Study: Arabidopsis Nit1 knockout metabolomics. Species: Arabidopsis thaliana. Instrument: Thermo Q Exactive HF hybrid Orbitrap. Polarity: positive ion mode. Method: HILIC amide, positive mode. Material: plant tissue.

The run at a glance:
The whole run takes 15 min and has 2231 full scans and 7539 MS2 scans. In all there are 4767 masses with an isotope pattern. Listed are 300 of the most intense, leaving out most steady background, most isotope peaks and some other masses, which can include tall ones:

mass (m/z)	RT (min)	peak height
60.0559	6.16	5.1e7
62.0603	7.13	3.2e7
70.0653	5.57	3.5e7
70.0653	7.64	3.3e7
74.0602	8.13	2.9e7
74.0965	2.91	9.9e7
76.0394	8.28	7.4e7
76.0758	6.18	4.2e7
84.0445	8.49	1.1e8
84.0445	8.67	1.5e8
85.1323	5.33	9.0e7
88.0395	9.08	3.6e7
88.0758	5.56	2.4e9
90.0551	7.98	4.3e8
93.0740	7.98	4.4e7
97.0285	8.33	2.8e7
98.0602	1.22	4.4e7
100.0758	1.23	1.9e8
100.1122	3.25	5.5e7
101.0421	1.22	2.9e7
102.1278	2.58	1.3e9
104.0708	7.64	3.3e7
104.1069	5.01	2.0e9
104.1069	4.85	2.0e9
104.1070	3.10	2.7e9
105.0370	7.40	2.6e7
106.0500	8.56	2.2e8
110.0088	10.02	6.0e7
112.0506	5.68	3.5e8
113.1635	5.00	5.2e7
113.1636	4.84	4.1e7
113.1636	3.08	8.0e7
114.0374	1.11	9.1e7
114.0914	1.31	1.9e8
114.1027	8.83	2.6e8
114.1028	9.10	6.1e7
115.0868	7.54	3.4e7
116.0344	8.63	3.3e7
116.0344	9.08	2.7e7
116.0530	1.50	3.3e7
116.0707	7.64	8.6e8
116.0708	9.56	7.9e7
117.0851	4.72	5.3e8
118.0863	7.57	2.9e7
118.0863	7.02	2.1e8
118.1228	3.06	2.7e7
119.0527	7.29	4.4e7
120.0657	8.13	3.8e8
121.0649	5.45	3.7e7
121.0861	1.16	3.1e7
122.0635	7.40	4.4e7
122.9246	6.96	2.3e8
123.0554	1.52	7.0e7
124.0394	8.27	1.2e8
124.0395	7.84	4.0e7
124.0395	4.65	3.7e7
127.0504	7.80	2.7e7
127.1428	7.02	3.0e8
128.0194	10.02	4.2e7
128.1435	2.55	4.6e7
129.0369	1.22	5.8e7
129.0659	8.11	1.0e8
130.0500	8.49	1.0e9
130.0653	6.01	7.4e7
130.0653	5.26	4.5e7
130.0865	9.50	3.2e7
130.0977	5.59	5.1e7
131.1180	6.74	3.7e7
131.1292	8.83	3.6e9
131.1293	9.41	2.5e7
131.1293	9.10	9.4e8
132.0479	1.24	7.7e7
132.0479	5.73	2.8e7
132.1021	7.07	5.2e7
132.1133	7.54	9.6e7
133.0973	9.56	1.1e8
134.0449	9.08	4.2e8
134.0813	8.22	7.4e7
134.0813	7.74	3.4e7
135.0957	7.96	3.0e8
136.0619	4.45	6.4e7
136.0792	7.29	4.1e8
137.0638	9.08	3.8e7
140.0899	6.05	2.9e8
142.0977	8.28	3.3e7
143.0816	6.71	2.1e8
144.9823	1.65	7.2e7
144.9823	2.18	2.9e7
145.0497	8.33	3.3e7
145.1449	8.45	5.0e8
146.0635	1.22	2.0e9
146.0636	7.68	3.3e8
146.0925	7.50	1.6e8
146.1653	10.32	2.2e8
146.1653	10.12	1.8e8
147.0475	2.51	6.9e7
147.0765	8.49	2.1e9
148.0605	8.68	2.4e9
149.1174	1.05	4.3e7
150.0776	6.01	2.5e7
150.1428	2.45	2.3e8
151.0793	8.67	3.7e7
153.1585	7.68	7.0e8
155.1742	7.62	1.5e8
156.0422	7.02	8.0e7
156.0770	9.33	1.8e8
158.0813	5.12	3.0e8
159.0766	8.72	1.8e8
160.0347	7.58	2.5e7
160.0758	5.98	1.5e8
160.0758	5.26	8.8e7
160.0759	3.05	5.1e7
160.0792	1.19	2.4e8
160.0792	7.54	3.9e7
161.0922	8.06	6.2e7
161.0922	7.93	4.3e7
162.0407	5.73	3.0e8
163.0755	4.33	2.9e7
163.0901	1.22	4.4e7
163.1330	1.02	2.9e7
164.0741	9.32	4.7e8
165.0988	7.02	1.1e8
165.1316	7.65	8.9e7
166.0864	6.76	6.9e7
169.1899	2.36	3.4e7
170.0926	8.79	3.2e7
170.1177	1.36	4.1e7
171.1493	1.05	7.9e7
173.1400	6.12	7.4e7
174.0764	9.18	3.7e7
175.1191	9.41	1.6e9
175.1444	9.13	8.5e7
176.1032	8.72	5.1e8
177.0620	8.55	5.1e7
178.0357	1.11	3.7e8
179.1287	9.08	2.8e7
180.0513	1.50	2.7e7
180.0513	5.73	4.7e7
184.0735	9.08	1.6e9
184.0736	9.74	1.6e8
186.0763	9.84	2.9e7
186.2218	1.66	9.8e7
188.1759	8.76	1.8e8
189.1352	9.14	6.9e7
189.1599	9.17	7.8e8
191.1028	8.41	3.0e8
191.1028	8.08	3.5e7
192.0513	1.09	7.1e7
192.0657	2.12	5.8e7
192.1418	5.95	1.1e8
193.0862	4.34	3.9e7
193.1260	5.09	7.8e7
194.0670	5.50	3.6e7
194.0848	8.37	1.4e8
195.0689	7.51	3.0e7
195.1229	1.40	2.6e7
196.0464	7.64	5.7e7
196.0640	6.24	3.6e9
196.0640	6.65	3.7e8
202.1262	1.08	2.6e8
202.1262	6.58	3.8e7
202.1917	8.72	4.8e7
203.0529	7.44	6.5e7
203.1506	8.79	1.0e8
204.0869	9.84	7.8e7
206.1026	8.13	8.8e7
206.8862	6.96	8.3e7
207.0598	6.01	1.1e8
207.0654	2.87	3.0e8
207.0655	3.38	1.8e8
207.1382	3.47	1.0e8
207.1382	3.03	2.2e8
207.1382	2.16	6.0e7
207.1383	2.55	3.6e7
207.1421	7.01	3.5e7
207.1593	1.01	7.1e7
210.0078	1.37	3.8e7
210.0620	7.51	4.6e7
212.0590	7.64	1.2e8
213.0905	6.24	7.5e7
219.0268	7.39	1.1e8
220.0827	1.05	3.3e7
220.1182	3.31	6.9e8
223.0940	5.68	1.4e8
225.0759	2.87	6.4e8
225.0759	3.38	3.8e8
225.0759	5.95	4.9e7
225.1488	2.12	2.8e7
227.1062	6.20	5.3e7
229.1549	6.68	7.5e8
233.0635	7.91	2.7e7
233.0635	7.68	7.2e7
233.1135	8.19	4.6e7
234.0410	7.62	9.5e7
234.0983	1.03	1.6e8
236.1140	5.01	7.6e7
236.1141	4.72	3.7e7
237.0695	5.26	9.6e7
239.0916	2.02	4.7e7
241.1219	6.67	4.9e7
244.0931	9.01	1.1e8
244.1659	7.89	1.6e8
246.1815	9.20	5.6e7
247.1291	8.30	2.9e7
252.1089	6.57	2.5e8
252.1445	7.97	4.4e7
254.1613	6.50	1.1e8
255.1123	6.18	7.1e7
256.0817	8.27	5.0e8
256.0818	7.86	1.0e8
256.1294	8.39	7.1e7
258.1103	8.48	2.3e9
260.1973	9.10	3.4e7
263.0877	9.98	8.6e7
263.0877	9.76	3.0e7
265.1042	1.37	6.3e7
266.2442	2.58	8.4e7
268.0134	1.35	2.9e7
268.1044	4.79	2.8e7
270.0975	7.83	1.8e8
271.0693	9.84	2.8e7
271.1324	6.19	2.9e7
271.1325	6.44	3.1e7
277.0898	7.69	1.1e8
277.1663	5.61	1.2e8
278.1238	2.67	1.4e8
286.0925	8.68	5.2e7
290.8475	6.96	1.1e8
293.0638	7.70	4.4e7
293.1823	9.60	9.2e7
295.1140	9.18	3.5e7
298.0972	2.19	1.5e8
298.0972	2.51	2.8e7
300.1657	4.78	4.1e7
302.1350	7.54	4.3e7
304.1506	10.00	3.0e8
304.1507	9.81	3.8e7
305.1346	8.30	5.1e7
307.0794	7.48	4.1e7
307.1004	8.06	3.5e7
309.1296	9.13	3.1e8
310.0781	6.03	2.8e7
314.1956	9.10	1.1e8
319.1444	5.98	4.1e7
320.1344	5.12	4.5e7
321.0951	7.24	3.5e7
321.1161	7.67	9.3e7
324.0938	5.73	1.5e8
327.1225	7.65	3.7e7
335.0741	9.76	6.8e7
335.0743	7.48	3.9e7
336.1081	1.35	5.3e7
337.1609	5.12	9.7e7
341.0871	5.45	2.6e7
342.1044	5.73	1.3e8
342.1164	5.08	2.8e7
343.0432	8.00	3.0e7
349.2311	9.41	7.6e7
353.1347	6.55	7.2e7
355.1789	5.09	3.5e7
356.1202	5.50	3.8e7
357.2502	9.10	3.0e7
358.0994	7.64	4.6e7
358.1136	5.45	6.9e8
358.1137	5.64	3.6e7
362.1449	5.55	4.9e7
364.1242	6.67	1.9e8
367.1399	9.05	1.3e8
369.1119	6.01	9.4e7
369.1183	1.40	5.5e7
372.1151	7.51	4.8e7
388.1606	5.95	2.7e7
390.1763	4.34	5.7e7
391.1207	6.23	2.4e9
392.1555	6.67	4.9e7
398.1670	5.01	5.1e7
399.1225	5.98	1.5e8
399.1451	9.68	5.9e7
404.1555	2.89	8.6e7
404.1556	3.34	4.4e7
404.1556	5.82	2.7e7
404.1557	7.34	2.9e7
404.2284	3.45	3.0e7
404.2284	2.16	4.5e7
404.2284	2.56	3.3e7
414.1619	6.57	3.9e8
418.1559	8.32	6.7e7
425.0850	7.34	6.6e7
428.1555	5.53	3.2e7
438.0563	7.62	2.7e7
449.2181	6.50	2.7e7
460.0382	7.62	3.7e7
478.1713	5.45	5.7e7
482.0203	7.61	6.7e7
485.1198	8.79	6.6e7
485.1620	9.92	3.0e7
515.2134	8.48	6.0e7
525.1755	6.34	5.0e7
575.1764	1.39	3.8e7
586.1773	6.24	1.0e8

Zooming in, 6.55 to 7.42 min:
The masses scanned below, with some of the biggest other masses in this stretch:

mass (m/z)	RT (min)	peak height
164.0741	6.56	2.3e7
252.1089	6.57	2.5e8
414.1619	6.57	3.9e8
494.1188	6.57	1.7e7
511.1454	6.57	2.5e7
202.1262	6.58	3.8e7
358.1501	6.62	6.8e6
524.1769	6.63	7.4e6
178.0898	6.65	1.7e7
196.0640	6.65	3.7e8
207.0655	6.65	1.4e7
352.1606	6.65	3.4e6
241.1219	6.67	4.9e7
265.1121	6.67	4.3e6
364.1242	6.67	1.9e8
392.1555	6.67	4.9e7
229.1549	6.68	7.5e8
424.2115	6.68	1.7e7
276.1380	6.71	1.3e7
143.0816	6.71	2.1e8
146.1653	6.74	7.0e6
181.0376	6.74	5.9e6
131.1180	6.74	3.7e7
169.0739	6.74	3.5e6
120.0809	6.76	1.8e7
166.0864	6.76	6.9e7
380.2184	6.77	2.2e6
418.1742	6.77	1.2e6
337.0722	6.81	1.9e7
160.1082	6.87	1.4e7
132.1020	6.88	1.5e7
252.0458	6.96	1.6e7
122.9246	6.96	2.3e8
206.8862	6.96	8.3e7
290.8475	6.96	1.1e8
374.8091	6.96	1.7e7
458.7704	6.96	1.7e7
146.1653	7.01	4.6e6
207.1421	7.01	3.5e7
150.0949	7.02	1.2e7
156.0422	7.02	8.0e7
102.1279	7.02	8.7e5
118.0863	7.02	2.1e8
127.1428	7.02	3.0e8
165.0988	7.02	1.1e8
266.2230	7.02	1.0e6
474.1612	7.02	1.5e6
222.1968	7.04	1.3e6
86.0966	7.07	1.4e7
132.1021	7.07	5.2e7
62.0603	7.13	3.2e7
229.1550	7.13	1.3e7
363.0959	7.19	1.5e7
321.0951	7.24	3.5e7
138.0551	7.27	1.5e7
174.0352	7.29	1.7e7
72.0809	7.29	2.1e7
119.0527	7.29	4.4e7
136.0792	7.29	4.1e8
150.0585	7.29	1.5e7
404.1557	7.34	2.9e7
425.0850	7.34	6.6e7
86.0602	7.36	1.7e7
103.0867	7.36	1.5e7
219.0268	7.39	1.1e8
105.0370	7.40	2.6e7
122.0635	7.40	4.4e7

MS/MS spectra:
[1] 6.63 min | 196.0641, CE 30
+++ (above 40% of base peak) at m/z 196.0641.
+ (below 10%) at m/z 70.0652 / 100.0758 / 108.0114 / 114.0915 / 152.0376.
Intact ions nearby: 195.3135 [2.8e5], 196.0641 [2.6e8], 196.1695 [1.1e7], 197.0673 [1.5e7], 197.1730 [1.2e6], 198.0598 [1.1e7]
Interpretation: [M+H]+ of MES (C6H13NO4S); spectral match. S(=O)(=O)(O)CCN1CCOCC1.
Assigned peaks:
- 70.0652 C4H8N+
- 100.0758 C5H10NO+ methylene-morpholinium
- 108.0114 C2H6NO2S+
- 114.0915 C6H12NO+
- 152.0376 C4H10NO3S+
- 196.0641 precursor

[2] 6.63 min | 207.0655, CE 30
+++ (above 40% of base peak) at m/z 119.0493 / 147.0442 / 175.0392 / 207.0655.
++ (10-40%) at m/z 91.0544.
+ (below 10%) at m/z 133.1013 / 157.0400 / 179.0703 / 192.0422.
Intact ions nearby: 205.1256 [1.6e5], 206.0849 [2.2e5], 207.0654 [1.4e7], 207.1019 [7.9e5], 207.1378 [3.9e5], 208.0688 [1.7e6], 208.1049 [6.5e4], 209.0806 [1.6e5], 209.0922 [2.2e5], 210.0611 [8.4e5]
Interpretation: Ion formula C11H11O4+; adduct and structure open. Class: Cinnamic acids and derivatives.
Assigned peaks:
- 91.0544 C7H7+
- 119.0493 C8H7O+
- 147.0442 C9H7O2+
- 175.0392 C10H7O3+
- 179.0703 C10H11O3+
- 207.0655 precursor

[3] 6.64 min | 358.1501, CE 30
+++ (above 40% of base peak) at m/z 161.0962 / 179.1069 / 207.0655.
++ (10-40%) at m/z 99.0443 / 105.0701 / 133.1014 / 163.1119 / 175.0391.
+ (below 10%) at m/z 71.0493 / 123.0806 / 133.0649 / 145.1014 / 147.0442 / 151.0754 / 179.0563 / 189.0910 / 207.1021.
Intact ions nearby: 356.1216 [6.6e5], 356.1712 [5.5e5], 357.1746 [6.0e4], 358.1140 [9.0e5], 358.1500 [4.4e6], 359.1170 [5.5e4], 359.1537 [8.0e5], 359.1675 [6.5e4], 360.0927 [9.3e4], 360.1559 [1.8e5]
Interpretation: Likely formula C16H20O8 ([M+NH4]+, ion C16H24NO8+).
Assigned peaks:
- 71.0493 C4H7O+
- 99.0443 C5H7O2+
- 105.0701 C8H9+
- 123.0806 C8H11O+
- 133.1014 C10H13+
- 147.0442 C9H7O2+
- 161.0962 C11H13O+
- 163.1119 C11H15O+
- 175.0391 C10H7O3+
- 179.1069 C11H15O2+
- 189.0910 C12H13O2+
- 207.0655 C11H11O4+
- 207.1021 C12H15O3+

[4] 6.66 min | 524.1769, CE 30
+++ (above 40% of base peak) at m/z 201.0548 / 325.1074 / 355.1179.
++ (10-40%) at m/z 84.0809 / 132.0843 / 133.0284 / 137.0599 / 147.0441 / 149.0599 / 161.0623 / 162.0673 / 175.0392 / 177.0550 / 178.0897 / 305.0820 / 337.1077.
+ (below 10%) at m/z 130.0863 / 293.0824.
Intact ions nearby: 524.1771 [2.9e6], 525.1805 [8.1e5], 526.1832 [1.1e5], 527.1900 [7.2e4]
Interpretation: Ion formula C24H30NO12+; adduct and structure open.
Assigned peaks:
- 133.0284 C8H5O2+
- 137.0599 C8H9O2+
- 147.0441 C9H7O2+
- 149.0599 C9H9O2+
- 175.0392 C10H7O3+
- 177.0550 C10H9O3+
- 201.0548 C12H9O3+
- 325.1074 C19H17O5+
- 355.1179 C20H19O6+

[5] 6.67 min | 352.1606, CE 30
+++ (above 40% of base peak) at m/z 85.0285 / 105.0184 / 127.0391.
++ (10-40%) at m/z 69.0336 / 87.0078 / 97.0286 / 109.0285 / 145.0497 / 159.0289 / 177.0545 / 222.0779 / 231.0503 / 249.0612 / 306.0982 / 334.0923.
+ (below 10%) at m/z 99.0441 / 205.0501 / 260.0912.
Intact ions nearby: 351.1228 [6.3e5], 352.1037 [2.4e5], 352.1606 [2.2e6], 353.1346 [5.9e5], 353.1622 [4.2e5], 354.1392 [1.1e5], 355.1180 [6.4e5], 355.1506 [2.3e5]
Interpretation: Likely formula C14H22O9 ([M+NH4]+, ion C14H26NO9+).
Assigned peaks:
- 69.0336 C4H5O+
- 85.0285 C4H5O2+
- 87.0078 C3H3O3+
- 97.0286 C5H5O2+
- 99.0441 C5H7O2+
- 105.0184 C3H5O4+
- 109.0285 C6H5O2+
- 127.0391 C6H7O3+
- 145.0497 C6H9O4+
- 159.0289 C6H7O5+
- 177.0545 C10H9O3+
- 205.0501 C11H9O4+
- 249.0612 C9H13O8+
Structure candidates for C14H22O9 [M+NH4]+, most likely first:
- CC(C)=CCOC1OC(COC(=O)CC(=O)O)C(O)C(O)C1O (in silico), p=0.10
- C=CC(C)(C)OC1OC(COC(=O)CC(=O)O)C(O)C(O)C1O (in silico), p=0.04
- none of these, p=0.86

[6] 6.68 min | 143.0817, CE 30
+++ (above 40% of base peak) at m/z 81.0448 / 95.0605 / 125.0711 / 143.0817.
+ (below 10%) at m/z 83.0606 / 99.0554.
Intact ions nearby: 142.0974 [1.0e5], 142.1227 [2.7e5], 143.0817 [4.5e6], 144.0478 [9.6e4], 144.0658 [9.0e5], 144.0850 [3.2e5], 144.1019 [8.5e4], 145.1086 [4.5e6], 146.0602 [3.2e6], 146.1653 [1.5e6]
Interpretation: Ion formula C6H11N2O2+; adduct and structure open.
Assigned peaks:
- 81.0448 C4H5N2+
- 95.0605 C5H7N2+
- 125.0711 C6H9N2O+
- 143.0817 precursor

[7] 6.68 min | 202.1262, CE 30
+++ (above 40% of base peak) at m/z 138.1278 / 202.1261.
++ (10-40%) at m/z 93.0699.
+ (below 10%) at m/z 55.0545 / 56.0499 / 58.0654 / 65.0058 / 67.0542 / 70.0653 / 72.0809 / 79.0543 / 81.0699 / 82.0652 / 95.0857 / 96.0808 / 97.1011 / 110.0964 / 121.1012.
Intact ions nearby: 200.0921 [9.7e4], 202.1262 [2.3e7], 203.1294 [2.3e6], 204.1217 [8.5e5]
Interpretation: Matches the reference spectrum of 9-methanesulfinylnonanenitrile. Formula C10H19NOS, ion [M+H]+, structure CS(=O)CCCCCCCCC#N.
Assigned peaks:
- 79.0543 C6H7+
- 81.0699 C6H9+
- 82.0652 C5H8N+
- 93.0699 C7H9+
- 95.0857 C7H11+
- 96.0808 C6H10N+
- 121.1012 C9H13+
- 138.1278 C9H16N+
- 202.1261 precursor

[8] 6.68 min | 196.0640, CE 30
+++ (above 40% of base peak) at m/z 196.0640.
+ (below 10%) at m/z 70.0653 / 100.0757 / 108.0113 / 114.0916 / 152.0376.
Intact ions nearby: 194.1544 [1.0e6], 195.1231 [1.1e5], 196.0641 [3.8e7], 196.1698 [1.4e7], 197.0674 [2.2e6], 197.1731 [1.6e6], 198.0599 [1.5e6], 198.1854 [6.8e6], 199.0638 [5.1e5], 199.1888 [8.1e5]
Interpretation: [M+H]+, C6H13NO4S, O=S(=O)(O)CCN1CCOCC1, MES [level 2].
Assigned peaks:
- 70.0653 C4H8N+
- 100.0757 C5H10NO+ methylene-morpholinium
- 108.0113 C2H6NO2S+
- 114.0916 C6H12NO+
- 152.0376 C4H10NO3S+
- 196.0640 precursor

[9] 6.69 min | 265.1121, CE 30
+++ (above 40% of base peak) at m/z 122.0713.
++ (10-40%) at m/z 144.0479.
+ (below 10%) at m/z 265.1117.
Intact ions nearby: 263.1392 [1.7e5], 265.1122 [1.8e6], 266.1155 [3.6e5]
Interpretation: Ion formula C12H17N4OS+; adduct and structure open.
Assigned peaks:
- 122.0713 C6H8N3+
- 144.0479 C6H10NOS+
- 265.1117 precursor

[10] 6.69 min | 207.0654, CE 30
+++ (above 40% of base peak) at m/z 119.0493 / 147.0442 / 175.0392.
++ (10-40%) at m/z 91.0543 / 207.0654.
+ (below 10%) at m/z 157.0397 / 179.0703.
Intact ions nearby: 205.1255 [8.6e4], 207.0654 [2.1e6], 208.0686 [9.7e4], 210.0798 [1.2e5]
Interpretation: Ion formula C11H11O4+; adduct and structure open.
Assigned peaks:
- 91.0543 C7H7+
- 119.0493 C8H7O+
- 147.0442 C9H7O2+
- 175.0392 C10H7O3+
- 179.0703 C10H11O3+
- 207.0654 precursor

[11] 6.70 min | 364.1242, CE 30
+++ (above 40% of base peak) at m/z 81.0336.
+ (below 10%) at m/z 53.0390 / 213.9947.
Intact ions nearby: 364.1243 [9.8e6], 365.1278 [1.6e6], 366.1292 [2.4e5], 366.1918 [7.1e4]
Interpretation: Ion formula C14H22NO10+; adduct and structure open.
Assigned peaks:
- 81.0336 C5H5O+

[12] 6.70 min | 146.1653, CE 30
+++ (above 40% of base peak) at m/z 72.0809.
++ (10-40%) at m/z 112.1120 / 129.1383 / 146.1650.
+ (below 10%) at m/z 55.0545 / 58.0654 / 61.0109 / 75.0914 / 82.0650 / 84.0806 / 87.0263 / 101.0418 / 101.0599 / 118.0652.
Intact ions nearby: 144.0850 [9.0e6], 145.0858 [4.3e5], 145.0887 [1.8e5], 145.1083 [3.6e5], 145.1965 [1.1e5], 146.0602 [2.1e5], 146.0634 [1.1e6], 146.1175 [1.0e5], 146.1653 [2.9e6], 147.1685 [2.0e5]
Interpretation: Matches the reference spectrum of spermidine. Formula C7H19N3, ion [M+H]+, structure NCCCCNCCCN. No standard was run, so an isomer is possible.
Assigned peaks:
- 55.0545 C4H7+
- 58.0654 C3H8N+
- 72.0809 C4H10N+
- 75.0914 C3H11N2+
- 129.1383 C7H17N2+
- 146.1650 precursor

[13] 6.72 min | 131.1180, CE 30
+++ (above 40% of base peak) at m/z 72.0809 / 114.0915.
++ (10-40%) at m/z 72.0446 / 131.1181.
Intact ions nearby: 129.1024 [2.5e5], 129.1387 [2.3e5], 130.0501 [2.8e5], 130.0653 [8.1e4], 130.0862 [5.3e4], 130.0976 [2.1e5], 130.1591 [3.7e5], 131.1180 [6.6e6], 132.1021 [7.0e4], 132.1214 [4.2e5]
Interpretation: Best structure, with high confidence: N-acetylputrescine, CC(=O)NCCCCN (C6H14N2O, [M+H]+).
Assigned peaks:
- 72.0446 C3H6NO+
- 72.0809 C4H10N+
- 114.0915 C6H12NO+
- 131.1181 precursor
Structure candidates for C6H14N2O [M+H]+, most likely first:
- N-acetylputrescine, CC(=O)NCCCCN, p=1.00
- none of these, p=0.00

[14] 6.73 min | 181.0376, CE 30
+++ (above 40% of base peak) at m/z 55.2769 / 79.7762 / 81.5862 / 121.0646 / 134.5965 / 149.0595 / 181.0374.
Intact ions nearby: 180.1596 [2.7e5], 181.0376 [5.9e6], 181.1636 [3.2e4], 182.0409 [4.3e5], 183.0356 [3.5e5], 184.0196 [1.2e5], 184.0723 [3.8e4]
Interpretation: Ion formula C6H10KN2O2+; adduct and structure open. This ion alone may not settle the call. Much of the strong signal is not assigned to this ion.

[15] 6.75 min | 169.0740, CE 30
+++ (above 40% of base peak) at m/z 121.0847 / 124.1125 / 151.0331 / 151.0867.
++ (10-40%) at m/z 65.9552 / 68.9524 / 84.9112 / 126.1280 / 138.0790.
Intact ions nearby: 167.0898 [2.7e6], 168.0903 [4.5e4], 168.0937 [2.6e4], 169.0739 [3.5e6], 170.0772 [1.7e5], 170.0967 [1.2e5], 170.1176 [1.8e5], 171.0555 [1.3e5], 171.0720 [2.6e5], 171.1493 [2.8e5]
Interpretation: Elutes with scan 13, and the two masses fit one molecule, C6H14N2O, as [M+H]+ there and [M+K]+ here. The ion is then C6H14KN2O+.

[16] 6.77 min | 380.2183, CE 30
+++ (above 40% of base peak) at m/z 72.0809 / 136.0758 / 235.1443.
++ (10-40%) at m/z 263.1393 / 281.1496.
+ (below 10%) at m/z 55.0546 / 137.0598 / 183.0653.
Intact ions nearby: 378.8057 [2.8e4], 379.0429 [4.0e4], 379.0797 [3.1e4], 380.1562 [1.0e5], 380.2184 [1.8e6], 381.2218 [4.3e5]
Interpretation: Tentatively Val-tyr-val, CC(C)C(N)C(=O)NC(Cc1ccc(O)cc1)C(=O)NC(C(=O)O)C(C)C or a related isomer (C19H29N3O5, [M+H]+).
Assigned peaks:
- 72.0809 C4H10N+
- 136.0758 C8H10NO+
- 137.0598 C8H9O2+
- 183.0653 C9H11O4+
- 235.1443 C13H19N2O2+
- 263.1393 C14H19N2O3+
- 281.1496 C14H21N2O4+

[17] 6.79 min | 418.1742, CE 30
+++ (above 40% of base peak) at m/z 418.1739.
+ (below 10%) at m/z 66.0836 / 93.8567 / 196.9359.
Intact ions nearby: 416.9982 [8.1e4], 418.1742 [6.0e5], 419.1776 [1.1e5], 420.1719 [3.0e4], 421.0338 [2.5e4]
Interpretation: Appears at about the same time as scan 16, and the two masses fit one molecule, C19H29N3O5, as [M+H]+ there and [M+K]+ here. So this ion is probably C19H29KN3O5+.

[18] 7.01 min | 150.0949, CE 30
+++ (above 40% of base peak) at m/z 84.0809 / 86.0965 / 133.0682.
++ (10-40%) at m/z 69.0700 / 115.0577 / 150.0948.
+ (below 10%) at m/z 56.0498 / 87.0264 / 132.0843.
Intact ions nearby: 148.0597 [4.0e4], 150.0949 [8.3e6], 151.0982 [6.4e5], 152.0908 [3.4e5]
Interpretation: Likely formula C6H15NOS ([M+H]+, ion C6H16NOS+).
Assigned peaks:
- 69.0700 C5H9+
- 84.0809 C5H10N+
- 86.0965 C5H12N+
- 87.0264 C4H7S+
- 115.0577 C6H11S+
- 133.0682 C6H13OS+
- 150.0948 precursor
Structure candidates for C6H15NOS [M+H]+, most likely first:
- 5-methylsulfinylpentan-1-amine, CS(=O)CCCCCN, p=0.32
- none of these, p=0.68

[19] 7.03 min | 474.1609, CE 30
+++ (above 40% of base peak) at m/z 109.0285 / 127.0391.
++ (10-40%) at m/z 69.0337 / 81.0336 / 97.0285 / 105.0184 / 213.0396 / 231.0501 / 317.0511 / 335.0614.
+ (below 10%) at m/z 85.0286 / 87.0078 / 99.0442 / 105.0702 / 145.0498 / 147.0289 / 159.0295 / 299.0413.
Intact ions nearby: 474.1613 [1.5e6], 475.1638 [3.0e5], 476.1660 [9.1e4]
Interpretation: Ion formula C20H28NO12+; adduct and structure open.
Assigned peaks:
- 69.0337 C4H5O+
- 81.0336 C5H5O+
- 85.0286 C4H5O2+
- 87.0078 C3H3O3+
- 97.0285 C5H5O2+
- 99.0442 C5H7O2+
- 105.0184 C3H5O4+
- 109.0285 C6H5O2+
- 127.0391 C6H7O3+
- 159.0295 C6H7O5+
- 213.0396 C9H9O6+
- 231.0501 C9H11O7+
- 317.0511 C12H13O10+
- 335.0614 C12H15O11+

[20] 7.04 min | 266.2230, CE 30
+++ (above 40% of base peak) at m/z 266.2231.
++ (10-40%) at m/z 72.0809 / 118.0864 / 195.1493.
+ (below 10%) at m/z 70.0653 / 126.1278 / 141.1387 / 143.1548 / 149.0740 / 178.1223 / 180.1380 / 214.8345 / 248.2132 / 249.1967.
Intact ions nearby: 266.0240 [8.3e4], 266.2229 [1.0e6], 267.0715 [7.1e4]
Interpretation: Ion formula probably C15H28N3O+.
Assigned peaks:
- 70.0653 C4H8N+
- 72.0809 C4H10N+
- 126.1278 C8H16N+
- 141.1387 C8H17N2+
- 143.1548 C8H19N2+
- 178.1223 C11H16NO+
- 180.1380 C11H18NO+
- 195.1493 C11H19N2O+
- 249.1967 C15H25N2O+
- 266.2231 precursor

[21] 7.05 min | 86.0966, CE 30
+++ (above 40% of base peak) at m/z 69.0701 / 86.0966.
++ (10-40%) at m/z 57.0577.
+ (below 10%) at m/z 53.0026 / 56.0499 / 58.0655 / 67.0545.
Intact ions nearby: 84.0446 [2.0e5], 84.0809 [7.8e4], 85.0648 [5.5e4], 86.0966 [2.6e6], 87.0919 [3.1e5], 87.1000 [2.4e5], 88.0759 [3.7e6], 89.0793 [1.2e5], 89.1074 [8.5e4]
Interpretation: Ion formula C5H12N+; adduct and structure open.
Assigned peaks:
- 56.0499 C3H6N+
- 58.0655 C3H8N+
- 69.0701 C5H9+
- 86.0966 precursor

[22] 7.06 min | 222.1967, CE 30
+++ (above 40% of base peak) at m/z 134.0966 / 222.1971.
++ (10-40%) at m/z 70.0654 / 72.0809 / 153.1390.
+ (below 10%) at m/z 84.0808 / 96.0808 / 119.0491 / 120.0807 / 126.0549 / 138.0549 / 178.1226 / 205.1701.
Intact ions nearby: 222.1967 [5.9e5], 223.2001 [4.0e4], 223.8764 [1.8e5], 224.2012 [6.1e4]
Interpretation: Likely formula C13H23N3 ([M+H]+, ion C13H24N3+).
Assigned peaks:
- 70.0654 C4H8N+
- 72.0809 C4H10N+
- 84.0808 C5H10N+
- 120.0807 C8H10N+
- 134.0966 C9H12N+
- 153.1390 C9H17N2+
- 205.1701 C13H21N2+
- 222.1971 precursor

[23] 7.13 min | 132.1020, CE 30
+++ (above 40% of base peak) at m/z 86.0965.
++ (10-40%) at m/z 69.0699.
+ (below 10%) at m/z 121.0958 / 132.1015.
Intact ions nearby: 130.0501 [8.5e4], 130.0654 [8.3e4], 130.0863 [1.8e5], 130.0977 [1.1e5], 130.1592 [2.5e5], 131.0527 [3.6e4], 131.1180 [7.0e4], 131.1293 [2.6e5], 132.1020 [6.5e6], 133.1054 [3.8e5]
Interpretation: Likely formula C6H13NO2 ([M+H]+, ion C6H14NO2+).
Assigned peaks:
- 69.0699 C5H9+
- 86.0965 C5H12N+
- 132.1015 precursor

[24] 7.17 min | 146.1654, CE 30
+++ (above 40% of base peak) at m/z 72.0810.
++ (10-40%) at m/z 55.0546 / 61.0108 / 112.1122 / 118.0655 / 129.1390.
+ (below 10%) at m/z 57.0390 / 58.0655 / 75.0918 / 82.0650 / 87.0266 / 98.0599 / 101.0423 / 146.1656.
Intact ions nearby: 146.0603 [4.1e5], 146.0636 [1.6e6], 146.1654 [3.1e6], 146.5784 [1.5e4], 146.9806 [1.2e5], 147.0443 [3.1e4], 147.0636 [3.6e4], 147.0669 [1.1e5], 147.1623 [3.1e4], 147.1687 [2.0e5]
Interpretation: [M+H]+, C7H19N3, N(CCCN)CCCCN, spermidine [level 2].
Assigned peaks:
- 55.0546 C4H7+
- 58.0655 C3H8N+
- 72.0810 C4H10N+
- 75.0918 C3H11N2+
- 129.1390 C7H17N2+
- 146.1656 precursor

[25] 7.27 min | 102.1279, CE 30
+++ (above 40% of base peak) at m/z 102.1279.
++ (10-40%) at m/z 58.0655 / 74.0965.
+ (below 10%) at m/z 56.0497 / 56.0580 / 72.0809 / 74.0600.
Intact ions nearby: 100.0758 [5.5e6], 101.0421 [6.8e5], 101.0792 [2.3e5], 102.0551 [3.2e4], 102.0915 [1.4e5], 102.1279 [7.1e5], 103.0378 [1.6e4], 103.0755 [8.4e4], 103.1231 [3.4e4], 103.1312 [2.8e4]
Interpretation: Ion formula C6H16N+; adduct and structure open.
Assigned peaks:
- 58.0655 C3H8N+
- 72.0809 C4H10N+
- 74.0965 C4H12N+
- 102.1279 precursor

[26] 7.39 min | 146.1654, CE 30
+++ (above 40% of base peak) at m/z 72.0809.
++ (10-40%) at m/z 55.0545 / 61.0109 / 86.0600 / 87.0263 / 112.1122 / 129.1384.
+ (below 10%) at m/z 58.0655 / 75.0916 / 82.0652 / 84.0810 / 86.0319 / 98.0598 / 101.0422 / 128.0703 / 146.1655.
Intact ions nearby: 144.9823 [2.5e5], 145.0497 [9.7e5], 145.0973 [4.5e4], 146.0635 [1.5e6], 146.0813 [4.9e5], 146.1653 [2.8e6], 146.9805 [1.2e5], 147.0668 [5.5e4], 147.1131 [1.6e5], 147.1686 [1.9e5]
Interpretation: [M+H]+ of spermidine (C7H19N3); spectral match. NCCCCNCCCN.
Assigned peaks:
- 55.0545 C4H7+
- 58.0655 C3H8N+
- 72.0809 C4H10N+
- 75.0916 C3H11N2+
- 129.1384 C7H17N2+
- 146.1655 precursor

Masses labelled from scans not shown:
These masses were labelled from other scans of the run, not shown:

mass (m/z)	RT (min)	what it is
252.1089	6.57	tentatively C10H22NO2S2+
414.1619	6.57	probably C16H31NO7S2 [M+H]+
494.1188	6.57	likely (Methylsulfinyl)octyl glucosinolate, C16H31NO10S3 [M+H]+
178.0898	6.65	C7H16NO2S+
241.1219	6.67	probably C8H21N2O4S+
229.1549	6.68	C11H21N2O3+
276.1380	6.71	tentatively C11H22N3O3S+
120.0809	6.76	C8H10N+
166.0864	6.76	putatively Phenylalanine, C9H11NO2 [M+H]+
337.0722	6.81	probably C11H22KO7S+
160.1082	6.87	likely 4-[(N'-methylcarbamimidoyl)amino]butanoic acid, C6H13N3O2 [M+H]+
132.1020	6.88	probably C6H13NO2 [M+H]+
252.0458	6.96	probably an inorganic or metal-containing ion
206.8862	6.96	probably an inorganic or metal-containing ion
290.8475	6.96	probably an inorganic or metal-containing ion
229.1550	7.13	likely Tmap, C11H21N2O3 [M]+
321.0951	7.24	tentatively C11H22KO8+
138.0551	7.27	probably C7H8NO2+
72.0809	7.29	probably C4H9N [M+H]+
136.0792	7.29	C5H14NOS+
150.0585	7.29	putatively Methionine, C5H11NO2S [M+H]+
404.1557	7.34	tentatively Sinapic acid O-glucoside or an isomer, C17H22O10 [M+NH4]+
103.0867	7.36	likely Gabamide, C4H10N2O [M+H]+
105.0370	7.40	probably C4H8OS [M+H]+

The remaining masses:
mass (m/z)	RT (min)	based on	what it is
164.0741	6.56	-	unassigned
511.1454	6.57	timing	probably [M+NH4]+ of the molecule that gives 494.1188 (likely (Methylsulfinyl)octyl glucosinolate)
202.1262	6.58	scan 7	putatively 9-methanesulfinylnonanenitrile, C10H19NOS [M+H]+
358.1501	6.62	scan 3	probably C16H20O8 [M+NH4]+
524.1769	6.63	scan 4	C24H30NO12+
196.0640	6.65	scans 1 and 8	putatively MES, C6H13NO4S [M+H]+, usually a lab contaminant
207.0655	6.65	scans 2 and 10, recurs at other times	C11H11O4+ (perhaps background, or a peak's tail)
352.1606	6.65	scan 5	probably C14H22O9 [M+NH4]+
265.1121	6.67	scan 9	C12H17N4OS+
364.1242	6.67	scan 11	C14H22NO10+
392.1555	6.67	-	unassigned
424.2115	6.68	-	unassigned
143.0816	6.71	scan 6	C6H11N2O2+
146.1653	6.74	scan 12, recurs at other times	putatively spermidine, C7H19N3 [M+H]+ (perhaps background, or a peak's tail)
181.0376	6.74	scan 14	probably C6H10KN2O2+ (the spectrum may be mixed)
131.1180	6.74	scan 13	N-acetylputrescine, C6H14N2O [M+H]+
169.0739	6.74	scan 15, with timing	probably [M+K]+ of the molecule that gives 131.1180 (N-acetylputrescine)
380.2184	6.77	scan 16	tentatively Val-tyr-val or an isomer, C19H29N3O5 [M+H]+
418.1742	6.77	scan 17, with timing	probably [M+K]+ of the molecule that gives 380.2184 (tentatively Val-tyr-val or an isomer)
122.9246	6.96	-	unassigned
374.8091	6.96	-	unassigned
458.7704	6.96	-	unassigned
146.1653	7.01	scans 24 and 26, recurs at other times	putatively spermidine, C7H19N3 [M+H]+ (perhaps background, or a peak's tail)
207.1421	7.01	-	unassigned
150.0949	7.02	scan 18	probably C6H15NOS [M+H]+
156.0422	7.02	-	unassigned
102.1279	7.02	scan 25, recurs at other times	C6H16N+ (perhaps background, or a peak's tail)
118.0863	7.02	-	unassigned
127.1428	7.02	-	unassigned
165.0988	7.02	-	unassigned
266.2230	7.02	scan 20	tentatively C15H28N3O+
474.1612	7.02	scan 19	C20H28NO12+
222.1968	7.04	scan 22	probably C13H23N3 [M+H]+
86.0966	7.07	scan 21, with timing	C5H12N+, probably an in-source fragment of the molecule that gives 132.1021 (C6H13NO2)
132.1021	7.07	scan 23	probably C6H13NO2 [M+H]+
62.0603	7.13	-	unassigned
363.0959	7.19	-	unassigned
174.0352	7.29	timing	probably [M+K]+ of the molecule that gives 136.0792 (C5H13NOS)
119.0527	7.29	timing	probably [M+H-NH3]+ of the molecule that gives 136.0792 (C5H13NOS)
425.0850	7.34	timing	probably [M+K]+ of the molecule that gives 404.1557 (tentatively Sinapic acid O-glucoside or an isomer)
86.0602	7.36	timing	probably [M+H-NH3]+ of the molecule that gives 103.0867 (likely Gabamide)
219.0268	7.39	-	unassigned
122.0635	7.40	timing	probably [M+NH4]+ of the molecule that gives 105.0370 (C4H8OS)

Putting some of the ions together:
- At 6.57 min, 2 masses probably come from one molecule, likely (Methylsulfinyl)octyl glucosinolate (C16H31NO10S3): 494.1188 [M+H]+ and 511.1454 [M+NH4]+.
- At 6.74 min, 2 masses probably come from one molecule, N-acetylputrescine (C6H14N2O): 131.1180 [M+H]+ and 169.0739 [M+K]+.
- At 6.77 min, 2 masses probably come from one molecule, tentatively Val-tyr-val or an isomer (C19H29N3O5): 380.2184 [M+H]+ and 418.1742 [M+K]+.
- At 7.07 min, 2 masses probably come from one molecule, C6H13NO2: 132.1021 [M+H]+ and 86.0966 fragment.
- At 7.29 min, 3 masses probably come from one molecule, C5H13NOS: 136.0792 [M+H]+, 174.0352 [M+K]+ and 119.0527 [M+H-NH3]+.
- At 7.34 min, 2 masses probably come from one molecule, tentatively Sinapic acid O-glucoside or an isomer (C17H22O10): 404.1557 [M+NH4]+ and 425.0850 [M+K]+.
- At 7.36 min, 2 masses probably come from one molecule, likely Gabamide (C4H10N2O): 103.0867 [M+H]+ and 86.0602 [M+H-NH3]+.
- At 7.40 min, 2 masses probably come from one molecule, C4H8OS: 105.0370 [M+H]+ and 122.0635 [M+NH4]+.